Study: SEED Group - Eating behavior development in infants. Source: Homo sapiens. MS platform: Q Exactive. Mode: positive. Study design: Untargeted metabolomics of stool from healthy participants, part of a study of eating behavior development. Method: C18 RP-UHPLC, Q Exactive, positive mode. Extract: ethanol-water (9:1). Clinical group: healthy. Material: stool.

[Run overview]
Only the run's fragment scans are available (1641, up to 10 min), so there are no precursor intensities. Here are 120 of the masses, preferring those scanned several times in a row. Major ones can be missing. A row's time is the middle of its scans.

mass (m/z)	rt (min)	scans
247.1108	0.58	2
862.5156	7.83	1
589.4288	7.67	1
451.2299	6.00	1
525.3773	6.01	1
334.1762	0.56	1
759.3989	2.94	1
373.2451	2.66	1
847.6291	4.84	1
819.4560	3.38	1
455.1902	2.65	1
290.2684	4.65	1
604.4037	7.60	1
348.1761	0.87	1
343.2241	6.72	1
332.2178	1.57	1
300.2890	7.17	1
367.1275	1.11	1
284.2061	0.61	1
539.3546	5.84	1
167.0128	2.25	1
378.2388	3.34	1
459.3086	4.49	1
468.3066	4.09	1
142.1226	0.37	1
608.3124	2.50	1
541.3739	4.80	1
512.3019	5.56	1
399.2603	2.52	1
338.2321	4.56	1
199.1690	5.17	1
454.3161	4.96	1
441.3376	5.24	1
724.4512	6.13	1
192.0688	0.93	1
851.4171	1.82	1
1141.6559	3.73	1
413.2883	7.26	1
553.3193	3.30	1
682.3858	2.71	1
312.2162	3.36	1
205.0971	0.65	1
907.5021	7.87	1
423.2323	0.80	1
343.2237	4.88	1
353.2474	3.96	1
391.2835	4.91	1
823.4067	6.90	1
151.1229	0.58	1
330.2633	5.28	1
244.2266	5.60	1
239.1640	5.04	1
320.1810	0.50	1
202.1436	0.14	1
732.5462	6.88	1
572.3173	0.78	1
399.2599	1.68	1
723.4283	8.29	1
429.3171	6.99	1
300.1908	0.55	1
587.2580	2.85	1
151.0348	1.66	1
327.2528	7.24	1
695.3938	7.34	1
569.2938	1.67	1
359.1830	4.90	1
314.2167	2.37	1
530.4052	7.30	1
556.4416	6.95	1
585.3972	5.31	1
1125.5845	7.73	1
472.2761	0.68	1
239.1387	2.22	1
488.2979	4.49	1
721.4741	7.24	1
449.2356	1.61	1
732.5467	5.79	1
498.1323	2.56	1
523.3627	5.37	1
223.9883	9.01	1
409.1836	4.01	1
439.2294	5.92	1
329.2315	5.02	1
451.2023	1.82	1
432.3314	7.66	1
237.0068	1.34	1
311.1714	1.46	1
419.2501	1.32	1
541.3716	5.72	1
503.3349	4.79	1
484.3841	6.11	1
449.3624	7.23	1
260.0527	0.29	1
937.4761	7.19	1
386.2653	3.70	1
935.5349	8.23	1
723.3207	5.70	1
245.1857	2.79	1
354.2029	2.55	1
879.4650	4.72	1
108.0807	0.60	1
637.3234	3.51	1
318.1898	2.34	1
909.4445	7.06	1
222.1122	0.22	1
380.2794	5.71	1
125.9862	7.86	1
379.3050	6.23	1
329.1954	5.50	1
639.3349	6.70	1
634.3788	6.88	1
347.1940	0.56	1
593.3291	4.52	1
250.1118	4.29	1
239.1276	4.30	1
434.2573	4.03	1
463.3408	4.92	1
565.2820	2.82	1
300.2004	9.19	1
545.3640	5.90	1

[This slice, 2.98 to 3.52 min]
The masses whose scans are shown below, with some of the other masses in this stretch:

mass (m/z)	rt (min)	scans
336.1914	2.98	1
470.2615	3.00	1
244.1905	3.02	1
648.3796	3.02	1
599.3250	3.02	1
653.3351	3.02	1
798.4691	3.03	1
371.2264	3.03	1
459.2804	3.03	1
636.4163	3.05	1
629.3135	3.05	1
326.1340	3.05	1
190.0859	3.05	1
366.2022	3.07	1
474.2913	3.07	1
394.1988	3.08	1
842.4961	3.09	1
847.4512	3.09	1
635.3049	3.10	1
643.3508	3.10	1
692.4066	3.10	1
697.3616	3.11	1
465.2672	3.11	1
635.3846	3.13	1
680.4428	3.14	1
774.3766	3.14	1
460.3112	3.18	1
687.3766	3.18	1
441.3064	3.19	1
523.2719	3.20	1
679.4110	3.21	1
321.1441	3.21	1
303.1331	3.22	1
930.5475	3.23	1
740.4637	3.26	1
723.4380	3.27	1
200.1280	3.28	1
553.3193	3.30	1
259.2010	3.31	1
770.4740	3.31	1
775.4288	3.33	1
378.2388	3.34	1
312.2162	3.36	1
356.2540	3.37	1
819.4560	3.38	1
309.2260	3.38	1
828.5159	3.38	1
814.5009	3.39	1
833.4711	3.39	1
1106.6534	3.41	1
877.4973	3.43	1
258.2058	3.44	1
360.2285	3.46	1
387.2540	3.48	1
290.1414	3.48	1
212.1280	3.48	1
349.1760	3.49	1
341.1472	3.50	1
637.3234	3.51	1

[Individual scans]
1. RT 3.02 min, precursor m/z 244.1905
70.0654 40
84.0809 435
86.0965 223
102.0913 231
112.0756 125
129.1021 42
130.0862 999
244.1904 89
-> C13H26NO3+; most likely C13H25NO3 as [M+H]+. No structure assigned. Confidence 0.87.
Peak assignments:
- 70.0654 C4H8N+
- 84.0809 C5H10N+
- 86.0965 C5H12N+
- 102.0913 C5H12NO+
- 112.0756 C6H10NO+
- 130.0862 C6H12NO2+
- 244.1904 precursor

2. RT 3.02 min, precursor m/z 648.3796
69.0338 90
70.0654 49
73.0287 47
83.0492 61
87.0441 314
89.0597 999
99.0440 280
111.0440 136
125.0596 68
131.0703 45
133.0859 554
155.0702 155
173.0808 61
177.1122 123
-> C28H58NO15+; most likely C28H54O15 as [M+NH4]+. No structure assigned. Confidence 0.96.
Peak assignments:
- 69.0338 C4H5O+
- 73.0287 C3H5O2+
- 83.0492 C5H7O+
- 87.0441 C4H7O2+
- 89.0597 C4H9O2+
- 99.0440 C5H7O2+
- 111.0440 C6H7O2+
- 125.0596 C7H9O2+
- 131.0703 C6H11O3+
- 133.0859 C6H13O3+
- 155.0702 C8H11O3+
- 173.0808 C8H13O4+
- 177.1122 C8H17O4+
Chance of each structure for C28H54O15 [M+NH4]+:
- OCCOCCOCCOCCOCCOCCOC1COC2C(OCCOCCOCCOCCOCCO)COC12 (in silico), p=0.14
- something else, p=0.86

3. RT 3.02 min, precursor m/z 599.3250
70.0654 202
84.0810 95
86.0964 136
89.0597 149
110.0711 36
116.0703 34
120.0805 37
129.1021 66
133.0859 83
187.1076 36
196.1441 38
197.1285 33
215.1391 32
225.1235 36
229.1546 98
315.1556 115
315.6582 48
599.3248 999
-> Low-mass fragments fit 133.0859 C6H13O3+, 129.1021 C6H13N2O+, 120.0805 C8H10N+, 116.0703 C5H10NO2+, 110.0711 C5H8N3+, 89.0597 C4H9O2+, 86.0964 C5H12N+, 84.0810 C5H10N+, 70.0654 C4H8N+. Possible markers: 133.0859 (polyethylene glycol unit), 120.0805 (phenylalanine immonium), 110.0711 (histidine immonium). Formula candidates: C23H47N6O12+ 0.09. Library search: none.

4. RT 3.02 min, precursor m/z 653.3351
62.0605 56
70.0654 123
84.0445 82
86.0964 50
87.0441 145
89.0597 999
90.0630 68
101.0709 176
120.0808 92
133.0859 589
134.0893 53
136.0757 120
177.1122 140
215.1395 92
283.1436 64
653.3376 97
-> Elutes with scan 2, and together they fit one molecule, C28H54O15, as [M+NH4]+ there and [M+Na]+ here. Without that clue: Low-mass fragments fit 136.0757 C8H10NO+, 133.0859 C6H13O3+, 120.0808 C8H10N+, 101.0709 C4H9N2O+, 89.0597 C4H9O2+, 87.0441 C4H7O2+, 86.0964 C5H12N+, 84.0445 C4H6NO+, 70.0654 C4H8N+, 62.0605 C2H8NO+. Possible markers: 133.0859 (polyethylene glycol unit), 89.0597 (polyethylene glycol unit). No formula scored well. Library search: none.

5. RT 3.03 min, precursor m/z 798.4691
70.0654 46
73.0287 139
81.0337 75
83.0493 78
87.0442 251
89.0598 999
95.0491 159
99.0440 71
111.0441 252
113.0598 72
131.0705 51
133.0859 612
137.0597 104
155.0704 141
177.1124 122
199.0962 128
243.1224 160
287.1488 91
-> Low-mass fragments fit 155.0704 C8H11O3+, 133.0859 C6H13O3+, 131.0705 C6H11O3+, 113.0598 C6H9O2+, 111.0441 C6H7O2+, 99.0440 C5H7O2+, 95.0491 C6H7O+, 89.0598 C4H9O2+, 87.0442 C4H7O2+, 83.0493 C5H7O+, 81.0337 C5H5O+, 73.0287 C3H5O2+. Possible markers: 133.0859 (polyethylene glycol unit), 89.0598 (polyethylene glycol unit). No formula scored well. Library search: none.

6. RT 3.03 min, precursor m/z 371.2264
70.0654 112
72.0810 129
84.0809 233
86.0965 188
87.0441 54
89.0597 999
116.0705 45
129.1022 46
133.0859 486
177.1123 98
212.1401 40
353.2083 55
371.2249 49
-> C17H31N4O5+; most likely C17H30N4O5 as [M+H]+. No structure assigned. A better scan would help confirm this. Confidence 0.74.
Peak assignments:
- 70.0654 C4H8N+
- 72.0810 C4H10N+
- 84.0809 C5H10N+
- 86.0965 C5H12N+
- 87.0441 C4H7O2+
- 116.0705 C5H10NO2+
- 129.1022 C6H13N2O+
- 212.1401 C10H18N3O2+
- 371.2249 precursor

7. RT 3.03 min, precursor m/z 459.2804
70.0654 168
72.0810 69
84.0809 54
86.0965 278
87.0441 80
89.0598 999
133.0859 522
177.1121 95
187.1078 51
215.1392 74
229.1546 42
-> Low-mass fragments fit 133.0859 C6H13O3+, 89.0598 C4H9O2+, 87.0441 C4H7O2+, 86.0965 C5H12N+, 84.0809 C5H10N+, 72.0810 C4H10N+, 70.0654 C4H8N+. Possible markers: 133.0859 (polyethylene glycol unit), 89.0598 (polyethylene glycol unit), 86.0965 (leucine or isoleucine immonium). Formula candidates: C21H39N4O7+ 0.13. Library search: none.

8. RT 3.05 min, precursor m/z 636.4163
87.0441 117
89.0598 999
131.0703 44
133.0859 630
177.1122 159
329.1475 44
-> C28H62NO14+; most likely C28H58O14 as [M+NH4]+. No structure assigned. Confidence 0.94. Likely class: Organooxygen compounds.
Peak assignments:
- 87.0441 C4H7O2+
- 89.0598 C4H9O2+
- 131.0703 C6H11O3+
- 133.0859 C6H13O3+
- 177.1122 C8H17O4+
Chance of each structure for C28H58O14 [M+NH4]+:
- CCOCCOCCOCCOCCOCCOCCOCCOCCOCCOCCOCCOCCOCCO, p=0.19
- OCCOCCOCCOCCOCCOCCOCCCCOCCOCCOCCOCCOCCOCCO (in silico), p=0.13
- something else, p=0.68

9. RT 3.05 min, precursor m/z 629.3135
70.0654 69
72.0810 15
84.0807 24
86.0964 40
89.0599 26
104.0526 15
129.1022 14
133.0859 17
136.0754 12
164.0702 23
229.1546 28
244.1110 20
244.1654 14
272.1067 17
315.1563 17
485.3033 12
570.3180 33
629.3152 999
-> Tentative composition C27H45N6O11+. This spectrum alone may not be enough to confirm it. Confidence 0.60.
Peak assignments:
- 70.0654 C4H8N+
- 72.0810 C4H10N+
- 84.0807 C5H10N+
- 86.0964 C5H12N+
- 89.0599 C4H9O2+
- 129.1022 C6H13N2O+
- 133.0859 C6H13O3+
- 136.0754 C8H10NO+
- 164.0702 C9H10NO2+
- 229.1546 C11H21N2O3+
- 244.1110 C18H14N+
- 244.1654 C11H22N3O3+
- 272.1067 C19H14NO+
- 629.3152 precursor
Chance of each structure for C27H44N6O11 [M+H]+:
- CC(=O)NC(CCCN(O)C(C)=O)C(=O)OCCC(C)=CC(=O)N(O)CCCC1N=C(O)C(CCCN(O)C(C)=O)N=C1O, p=0.40
- something else, p=0.60

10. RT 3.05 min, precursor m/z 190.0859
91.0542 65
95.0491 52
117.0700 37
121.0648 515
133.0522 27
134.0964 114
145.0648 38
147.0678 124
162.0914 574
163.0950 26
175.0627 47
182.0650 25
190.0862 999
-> Composition C11H12NO2+; not identified further. Confidence 1.00.
Peak assignments:
- 91.0542 C7H7+ loss of C4H5NO2
- 95.0491 C6H7O+ loss of C5H5NO
- 117.0700 C9H9+ loss of C2H3NO2
- 121.0648 C8H9O+ loss of C3H3NO
- 134.0964 C9H12N+ loss of C2O2
- 145.0648 C10H9O+ loss of CH3NO
- 147.0678 C9H9NO+•
- 162.0914 C10H12NO+ loss of CO
- 190.0862 precursor

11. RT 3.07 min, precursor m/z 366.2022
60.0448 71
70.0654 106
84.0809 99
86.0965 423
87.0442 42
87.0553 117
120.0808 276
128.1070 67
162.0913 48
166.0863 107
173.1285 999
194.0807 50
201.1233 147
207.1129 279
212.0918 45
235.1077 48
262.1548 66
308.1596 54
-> Tentatively Ser-Leu-Phe, CC(C)CC(NC(=O)C(N)CO)C(=O)NC(Cc1ccccc1)C(=O)O or a related isomer (C18H27N3O5, [M+H]+). Confidence 0.52.
Peak assignments:
- 60.0448 C2H6NO+
- 70.0654 C4H8N+
- 84.0809 C5H10N+
- 86.0965 C5H12N+
- 87.0442 C4H7O2+
- 87.0553 C3H7N2O+
- 120.0808 C8H10N+
- 128.1070 C7H14NO+
- 162.0913 C10H12NO+
- 166.0863 C9H12NO2+
- 173.1285 C8H17N2O2+
- 194.0807 C10H12NO3+
- 201.1233 C9H17N2O3+
- 207.1129 C11H15N2O2+
- 212.0918 C10H14NO4+
- 235.1077 C12H15N2O3+
- 262.1548 C14H20N3O2+
- 308.1596 C15H22N3O4+ loss of C3H6O
Chance of each structure for C18H27N3O5 [M+H]+:
- Ser-Leu-Phe, CC(C)CC(NC(=O)C(N)CO)C(=O)NC(Cc1ccccc1)C(=O)O, p=0.26
- Ser-Ile-Phe, CCC(C)C(NC(=O)C(N)CO)C(=O)NC(Cc1ccccc1)C(=O)O, p=0.07
- something else, p=0.67

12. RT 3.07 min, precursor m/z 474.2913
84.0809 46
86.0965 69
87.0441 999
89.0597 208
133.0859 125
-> C20H44NO11+; most likely C20H40O11 as [M+NH4]+. No structure assigned. Confidence 0.98. Likely class: Organooxygen compounds.
Peak assignments:
- 87.0441 C4H7O2+
- 89.0597 C4H9O2+
- 133.0859 C6H13O3+
Chance of each structure for C20H40O11 [M+NH4]+:
- CC(=O)OCCOCCOCCOCCOCCOCCOCCOCCOCCO (in silico), p=0.23
- something else, p=0.77

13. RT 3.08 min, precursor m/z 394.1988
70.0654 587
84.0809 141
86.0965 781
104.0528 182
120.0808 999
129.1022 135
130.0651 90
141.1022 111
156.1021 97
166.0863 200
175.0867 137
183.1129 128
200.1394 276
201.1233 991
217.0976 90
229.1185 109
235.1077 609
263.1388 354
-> C19H28N3O6+; most likely C19H27N3O6 as [M+H]+. No structure assigned. Confidence 0.99. Likely class: Polypeptides.
Peak assignments:
- 70.0654 C4H8N+
- 84.0809 C5H10N+
- 86.0965 C5H12N+
- 120.0808 C8H10N+
- 129.1022 C6H13N2O+
- 130.0651 C9H8N+
- 141.1022 C7H13N2O+
- 156.1021 C8H14NO2+
- 166.0863 C9H12NO2+
- 175.0867 C10H11N2O+
- 183.1129 C9H15N2O2+
- 200.1394 C9H18N3O2+
- 201.1233 C9H17N2O3+
- 217.0976 C12H13N2O2+
- 229.1185 C10H17N2O4+
- 235.1077 C12H15N2O3+
- 263.1388 C14H19N2O3+
Chance of each structure for C19H27N3O6 [M+H]+:
- Asp-Phe-Ile, CCC(C)C(NC(=O)C(Cc1ccccc1)NC(=O)C(N)CC(=O)O)C(=O)O, p=0.17
- Asp-Ile-Phe, CCC(C)C(NC(=O)C(N)CC(=O)O)C(=O)NC(Cc1ccccc1)C(=O)O, p=0.04
- something else, p=0.79

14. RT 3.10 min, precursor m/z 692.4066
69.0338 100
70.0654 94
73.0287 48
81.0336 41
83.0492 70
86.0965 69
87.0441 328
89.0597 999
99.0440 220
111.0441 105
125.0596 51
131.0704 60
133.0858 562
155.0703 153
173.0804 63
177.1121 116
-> C30H62NO16+; most likely C30H58O16 as [M+NH4]+. No structure assigned. Confidence 0.95.
Peak assignments:
- 69.0338 C4H5O+
- 73.0287 C3H5O2+
- 81.0336 C5H5O+
- 83.0492 C5H7O+
- 87.0441 C4H7O2+
- 89.0597 C4H9O2+
- 99.0440 C5H7O2+
- 111.0441 C6H7O2+
- 125.0596 C7H9O2+
- 131.0704 C6H11O3+
- 133.0858 C6H13O3+
- 155.0703 C8H11O3+
- 173.0804 C8H13O4+
- 177.1121 C8H17O4+

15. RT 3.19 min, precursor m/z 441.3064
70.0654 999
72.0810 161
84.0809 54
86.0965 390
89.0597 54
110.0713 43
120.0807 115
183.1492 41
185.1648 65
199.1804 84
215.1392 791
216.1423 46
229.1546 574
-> C22H41N4O5+; most likely C22H40N4O5 as [M+H]+. No structure assigned. Confidence 0.97.
Peak assignments:
- 70.0654 C4H8N+
- 72.0810 C4H10N+
- 84.0809 C5H10N+
- 86.0965 C5H12N+
- 110.0713 C5H8N3+
- 120.0807 C8H10N+
- 183.1492 C10H19N2O+
- 185.1648 C10H21N2O+
- 199.1804 C11H23N2O+
- 215.1392 C10H19N2O3+
- 229.1546 C11H21N2O3+
Chance of each structure for C22H40N4O5 [M+H]+:
- CCC(C)C(NC(=O)C(N)CC(C)C)C(=O)N1CCCC1C(=O)NC(C(=O)O)C(C)C (in silico), p=0.04
- CC(C)CC(N)C(=O)NC(CC(C)C)C(=O)N1CCCC1C(=O)NC(C(=O)O)C(C)C (in silico), p=0.03
- CCC(C)C(N)C(=O)NC(C(=O)N1CCCC1C(=O)NC(C(=O)O)C(C)C)C(C)CC (in silico), p=0.03
- something else, p=0.90

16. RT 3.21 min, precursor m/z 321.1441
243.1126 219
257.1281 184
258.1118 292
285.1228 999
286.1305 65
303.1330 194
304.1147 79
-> C16H21N2O5+; most likely C16H20N2O5 as [M+H]+. No structure assigned. Confidence 0.90.
Peak assignments:
- 243.1126 C14H15N2O2+ loss of C2H6O3
- 257.1281 C15H17N2O2+ loss of CH2O2 + H2O
- 258.1118 C15H16NO3+ loss of CH5NO2
- 285.1228 C16H17N2O3+ loss of 2 H2O
- 303.1330 C16H19N2O4+ loss of H2O

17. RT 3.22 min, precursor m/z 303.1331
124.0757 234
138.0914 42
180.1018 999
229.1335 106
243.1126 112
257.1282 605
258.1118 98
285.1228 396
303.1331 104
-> Comes out with scan 16, and together they fit one molecule, C16H20N2O5, as [M+H]+ there and [M+H-H2O]+ here. That would make the ion C16H19N2O4+.
Peak assignments:
- 124.0757 C7H10NO+
- 138.0914 C8H12NO+
- 180.1018 C10H14NO2+
- 229.1335 C14H17N2O+ loss of C2H2O3
- 243.1126 C14H15N2O2+ loss of C2H4O2
- 257.1282 C15H17N2O2+ loss of CH2O2
- 258.1118 C15H16NO3+ loss of CH3NO
- 285.1228 C16H17N2O3+ loss of H2O
- 303.1331 precursor

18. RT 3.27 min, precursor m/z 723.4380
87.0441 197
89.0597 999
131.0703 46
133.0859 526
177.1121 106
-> [M+H]+ of C32H66O17: HO-PEG16-OH, OCCOCCOCCOCCOCCOCCOCCOCCOCCOCCOCCOCCOCCOCCOCCOCCO. Confidence 0.95. Likely class: Organooxygen compounds.
Peak assignments:
- 87.0441 C4H7O2+
- 89.0597 C4H9O2+
- 131.0703 C6H11O3+
- 133.0859 C6H13O3+
- 177.1121 C8H17O4+
Chance of each structure for C32H66O17 [M+H]+:
- HO-PEG16-OH, OCCOCCOCCOCCOCCOCCOCCOCCOCCOCCOCCOCCOCCOCCOCCOCCO, p=0.95
- something else, p=0.05

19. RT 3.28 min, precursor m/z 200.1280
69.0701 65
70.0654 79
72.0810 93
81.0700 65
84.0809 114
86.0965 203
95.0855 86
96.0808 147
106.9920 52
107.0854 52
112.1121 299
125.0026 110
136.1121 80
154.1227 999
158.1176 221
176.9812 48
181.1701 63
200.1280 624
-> C10H18NO3+; most likely C10H17NO3 as [M+H]+. No structure assigned. Confidence 0.94. Likely class: Carboxylic acids and derivatives.
Peak assignments:
- 69.0701 C5H9+
- 70.0654 C4H8N+
- 72.0810 C4H10N+
- 81.0700 C6H9+
- 84.0809 C5H10N+
- 86.0965 C5H12N+
- 95.0855 C7H11+
- 96.0808 C6H10N+
- 107.0854 C8H11+ loss of C2H7NO3
- 112.1121 C7H14N+ loss of C3H4O3
- 136.1121 C9H14N+ loss of CH2O2 + H2O
- 154.1227 C9H16NO+ loss of CH2O2
- 158.1176 C8H16NO2+ loss of C2H2O
- 200.1280 precursor
Chance of each structure for C10H17NO3 [M+H]+:
- 3-methyl-2-[[(Z)-4-oxopent-2-en-2-yl]amino]butanoic acid, CC(=O)C=C(C)NC(C(=O)O)C(C)C, p=0.28
- 3-acetamido-5-methylhept-2-enoic acid, CCC(C)CC(=CC(=O)O)NC(C)=O, p=0.05
- something else, p=0.67

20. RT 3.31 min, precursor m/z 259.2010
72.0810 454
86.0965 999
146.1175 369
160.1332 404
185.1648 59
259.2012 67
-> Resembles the [M+H]+ spectrum of H-Leu-Ile-OH (CCC(C)C(NC(=O)C(N)CC(C)C)C(=O)O, m/z 245.1860); the precursor differs by +CH2. Ion C13H27N2O3+, neutral C13H26N2O3. Suggests one more CH2 (methylated form or homolog).
Peak assignments:
- 72.0810 C4H10N+
- 86.0965 C5H12N+
- 146.1175 C7H16NO2+
- 160.1332 C8H18NO2+ loss of C5H9NO
- 185.1648 C10H21N2O+ loss of C3H6O2
- 259.2012 precursor

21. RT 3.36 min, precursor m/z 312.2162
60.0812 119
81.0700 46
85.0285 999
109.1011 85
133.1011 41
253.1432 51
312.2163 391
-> [M+H]+ of CAR 10:2, C17H29NO4 (rule-based lipid annotation).
Peak assignments:
- 60.0812 C3H10N+
- 81.0700 C6H9+
- 85.0285 C4H5O2+
- 109.1011 C8H13+
- 133.1011 C10H13+
- 253.1432 C14H21O4+ loss of C3H9N
- 312.2163 precursor

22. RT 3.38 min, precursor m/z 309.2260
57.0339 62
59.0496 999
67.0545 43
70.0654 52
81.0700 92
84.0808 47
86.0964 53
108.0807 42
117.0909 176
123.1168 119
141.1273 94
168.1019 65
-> C15H33O6+; most likely C15H32O6 as [M+H]+. No structure assigned. Confidence 0.93. Likely class: Organooxygen compounds.
Peak assignments:
- 57.0339 C3H5O+
- 59.0496 C3H7O+
- 67.0545 C5H7+
- 81.0700 C6H9+
- 117.0909 C6H13O2+
- 123.1168 C9H15+
- 141.1273 C9H17O+
Chance of each structure for C15H32O6 [M+H]+:
- PPG (5), CC(O)COC(C)COC(C)COC(C)COC(C)CO, p=0.28
- CC(O)COCC(C)OC(C)COCC(C)OC(C)CO, p=0.08
- CC(O)COC(C)COCC(C)OCC(C)OCC(C)O, p=0.04
- OCCCOCCCOCCCOCCCOCCCO, p=0.03
- something else, p=0.57

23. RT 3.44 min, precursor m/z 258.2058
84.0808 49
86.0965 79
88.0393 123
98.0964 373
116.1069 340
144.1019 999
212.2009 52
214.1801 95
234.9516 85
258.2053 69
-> C14H28NO3+; most likely C14H27NO3 as [M+H]+. No structure assigned. Confidence 0.76. Likely class: Carboxylic acids and derivatives.
Peak assignments:
- 84.0808 C5H10N+
- 86.0965 C5H12N+
- 88.0393 C3H6NO2+
- 98.0964 C6H12N+
- 116.1069 C6H14NO+
- 144.1019 C7H14NO2+
- 212.2009 C13H26NO+ loss of CH2O2
- 214.1801 C12H24NO2+ loss of C2H4O
- 258.2053 precursor

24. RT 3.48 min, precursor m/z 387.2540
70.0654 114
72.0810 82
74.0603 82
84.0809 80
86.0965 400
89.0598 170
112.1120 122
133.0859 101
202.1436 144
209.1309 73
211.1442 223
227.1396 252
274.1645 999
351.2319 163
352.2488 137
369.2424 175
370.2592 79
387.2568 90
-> Mass differences fit 2 H2O to 351.2319. Low-mass fragments fit 133.0859 C6H13O3+, 112.1120 C7H14N+, 89.0598 C4H9O2+, 86.0965 C5H12N+, 84.0809 C5H10N+, 74.0603 C3H8NO+, 72.0810 C4H10N+, 70.0654 C4H8N+. Possible markers: 89.0598 (polyethylene glycol unit), 86.0965 (leucine or isoleucine immonium). No formula scored well. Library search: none.

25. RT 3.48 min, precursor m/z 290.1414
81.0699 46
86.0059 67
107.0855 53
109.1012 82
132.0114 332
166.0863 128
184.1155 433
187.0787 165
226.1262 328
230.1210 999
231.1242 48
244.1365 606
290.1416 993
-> C13H24NO4S+; most likely C13H23NO4S as [M+H]+. No structure assigned. Confidence 0.71. Likely class: Carboxylic acids and derivatives.
Peak assignments:
- 81.0699 C6H9+
- 86.0059 C3H4NS+
- 107.0855 C8H11+
- 109.1012 C8H13+
- 132.0114 C4H6NO2S+
- 166.0863 C9H12NO2+
- 184.1155 C10H18NS+
- 187.0787 C9H15O2S+
- 226.1262 C12H20NOS+ loss of CH2O2 + H2O
- 230.1210 C11H20NO2S+ loss of C2H4O2
- 244.1365 C12H22NO2S+ loss of CH2O2
- 290.1416 precursor

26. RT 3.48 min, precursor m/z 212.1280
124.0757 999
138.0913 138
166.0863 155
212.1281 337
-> Composition C11H18NO3+; not identified further. Confidence 1.00.
Peak assignments:
- 124.0757 C7H10NO+ loss of C4H8O2
- 138.0913 C8H12NO+ loss of C3H6O2
- 166.0863 C9H12NO2+ loss of C2H6O
- 212.1281 precursor

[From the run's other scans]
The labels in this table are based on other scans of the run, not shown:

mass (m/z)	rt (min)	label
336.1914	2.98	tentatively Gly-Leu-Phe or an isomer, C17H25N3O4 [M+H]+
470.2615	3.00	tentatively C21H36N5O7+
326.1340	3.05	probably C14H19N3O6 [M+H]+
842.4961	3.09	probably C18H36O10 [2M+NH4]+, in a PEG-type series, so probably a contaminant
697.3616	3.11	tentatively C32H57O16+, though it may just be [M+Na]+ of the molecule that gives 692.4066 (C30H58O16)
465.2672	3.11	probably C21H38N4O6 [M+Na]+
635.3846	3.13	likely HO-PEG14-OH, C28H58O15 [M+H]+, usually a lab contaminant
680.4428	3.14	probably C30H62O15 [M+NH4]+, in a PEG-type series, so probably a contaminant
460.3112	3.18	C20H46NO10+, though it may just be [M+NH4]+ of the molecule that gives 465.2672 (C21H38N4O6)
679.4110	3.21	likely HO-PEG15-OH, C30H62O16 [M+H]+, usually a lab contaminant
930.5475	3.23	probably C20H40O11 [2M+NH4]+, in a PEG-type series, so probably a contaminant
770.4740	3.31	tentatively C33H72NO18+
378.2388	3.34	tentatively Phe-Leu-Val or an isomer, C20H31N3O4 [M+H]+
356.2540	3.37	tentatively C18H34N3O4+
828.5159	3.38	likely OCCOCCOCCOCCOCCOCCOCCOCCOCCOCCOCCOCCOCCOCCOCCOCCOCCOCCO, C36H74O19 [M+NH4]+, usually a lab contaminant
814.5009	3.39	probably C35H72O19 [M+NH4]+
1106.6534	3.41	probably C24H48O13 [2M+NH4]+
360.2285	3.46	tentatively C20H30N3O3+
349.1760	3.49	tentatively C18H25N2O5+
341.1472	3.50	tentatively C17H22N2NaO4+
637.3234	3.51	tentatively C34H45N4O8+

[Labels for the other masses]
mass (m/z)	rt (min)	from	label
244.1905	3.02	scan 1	probably C13H25NO3 [M+H]+
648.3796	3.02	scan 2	probably C28H54O15 [M+NH4]+, in a PEG-type series, so probably a contaminant
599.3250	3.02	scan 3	unassigned
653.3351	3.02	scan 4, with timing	probably [M+Na]+ of the molecule that gives 648.3796 (C28H54O15), in a PEG-type series, so probably a contaminant
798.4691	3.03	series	likely a PEG-type polymer or detergent, one of a series with steps of C2H4O
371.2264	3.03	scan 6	probably C17H30N4O5 [M+H]+
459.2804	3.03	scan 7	unassigned
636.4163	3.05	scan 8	probably C28H58O14 [M+NH4]+, in a PEG-type series, so probably a contaminant
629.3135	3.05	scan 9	tentatively C27H45N6O11+
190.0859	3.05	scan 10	C11H12NO2+
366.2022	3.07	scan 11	tentatively Ser-Leu-Phe or an isomer, C18H27N3O5 [M+H]+
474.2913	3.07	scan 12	probably C20H40O11 [M+NH4]+
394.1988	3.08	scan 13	probably C19H27N3O6 [M+H]+
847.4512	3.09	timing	probably [2M+Na]+ of the molecule that gives 842.4961 (C18H36O10), in a PEG-type series, so probably a contaminant
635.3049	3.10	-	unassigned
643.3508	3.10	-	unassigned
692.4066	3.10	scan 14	probably C30H58O16 [M+NH4]+, in a PEG-type series, so probably a contaminant
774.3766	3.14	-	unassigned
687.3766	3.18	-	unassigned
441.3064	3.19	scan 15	probably C22H40N4O5 [M+H]+
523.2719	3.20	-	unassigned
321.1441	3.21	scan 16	probably C16H20N2O5 [M+H]+
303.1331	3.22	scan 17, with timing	probably [M+H-H2O]+ of the molecule that gives 321.1441 (C16H20N2O5)
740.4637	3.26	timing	probably [M+NH4]+ of the molecule that gives 723.4380 (HO-PEG16-OH), usually a lab contaminant
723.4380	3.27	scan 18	HO-PEG16-OH, C32H66O17 [M+H]+, usually a lab contaminant
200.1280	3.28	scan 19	probably C10H17NO3 [M+H]+
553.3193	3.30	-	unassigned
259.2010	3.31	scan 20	probably C13H26N2O3 [M+H]+
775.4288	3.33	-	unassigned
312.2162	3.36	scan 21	CAR 10:2, C17H29NO4 [M+H]+
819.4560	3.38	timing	probably [M+Na]+ of the molecule that gives 814.5009 (C35H72O19)
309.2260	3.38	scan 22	probably C15H32O6 [M+H]+
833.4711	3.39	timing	probably [M+Na]+ of the molecule that gives 828.5159 (C36H74O19), usually a lab contaminant
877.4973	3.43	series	likely a PEG-type polymer or detergent, one of a series with steps of C2H4O
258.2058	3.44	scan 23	probably C14H27NO3 [M+H]+
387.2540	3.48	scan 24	unassigned
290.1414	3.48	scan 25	probably C13H23NO4S [M+H]+
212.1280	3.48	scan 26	C11H18NO3+

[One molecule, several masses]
- At 3.02 min, 2 masses probably come from one molecule, C28H54O15, in a PEG-type series, so probably a contaminant: 648.3796 [M+NH4]+ and 653.3351 [M+Na]+.
- At 3.09 min, 2 masses probably come from one molecule, C18H36O10, in a PEG-type series, so probably a contaminant: 842.4961 [2M+NH4]+ and 847.4512 [2M+Na]+.
- At 3.21 min, 2 masses probably come from one molecule, C16H20N2O5: 321.1441 [M+H]+ and 303.1331 [M+H-H2O]+.
- At 3.27 min, 2 masses probably come from one molecule, HO-PEG16-OH (C32H66O17), usually a lab contaminant: 723.4380 [M+H]+ and 740.4637 [M+NH4]+.
- At 3.38 min, 2 masses probably come from one molecule, likely OCCOCCOCCOCCOCCOCCOCCOCCOCCOCCOCCOCCOCCOCCOCCOCCOCCOCCO (C36H74O19), usually a lab contaminant: 828.5159 [M+NH4]+ and 833.4711 [M+Na]+.
- At 3.39 min, 2 masses probably come from one molecule, C35H72O19: 814.5009 [M+NH4]+ and 819.4560 [M+Na]+.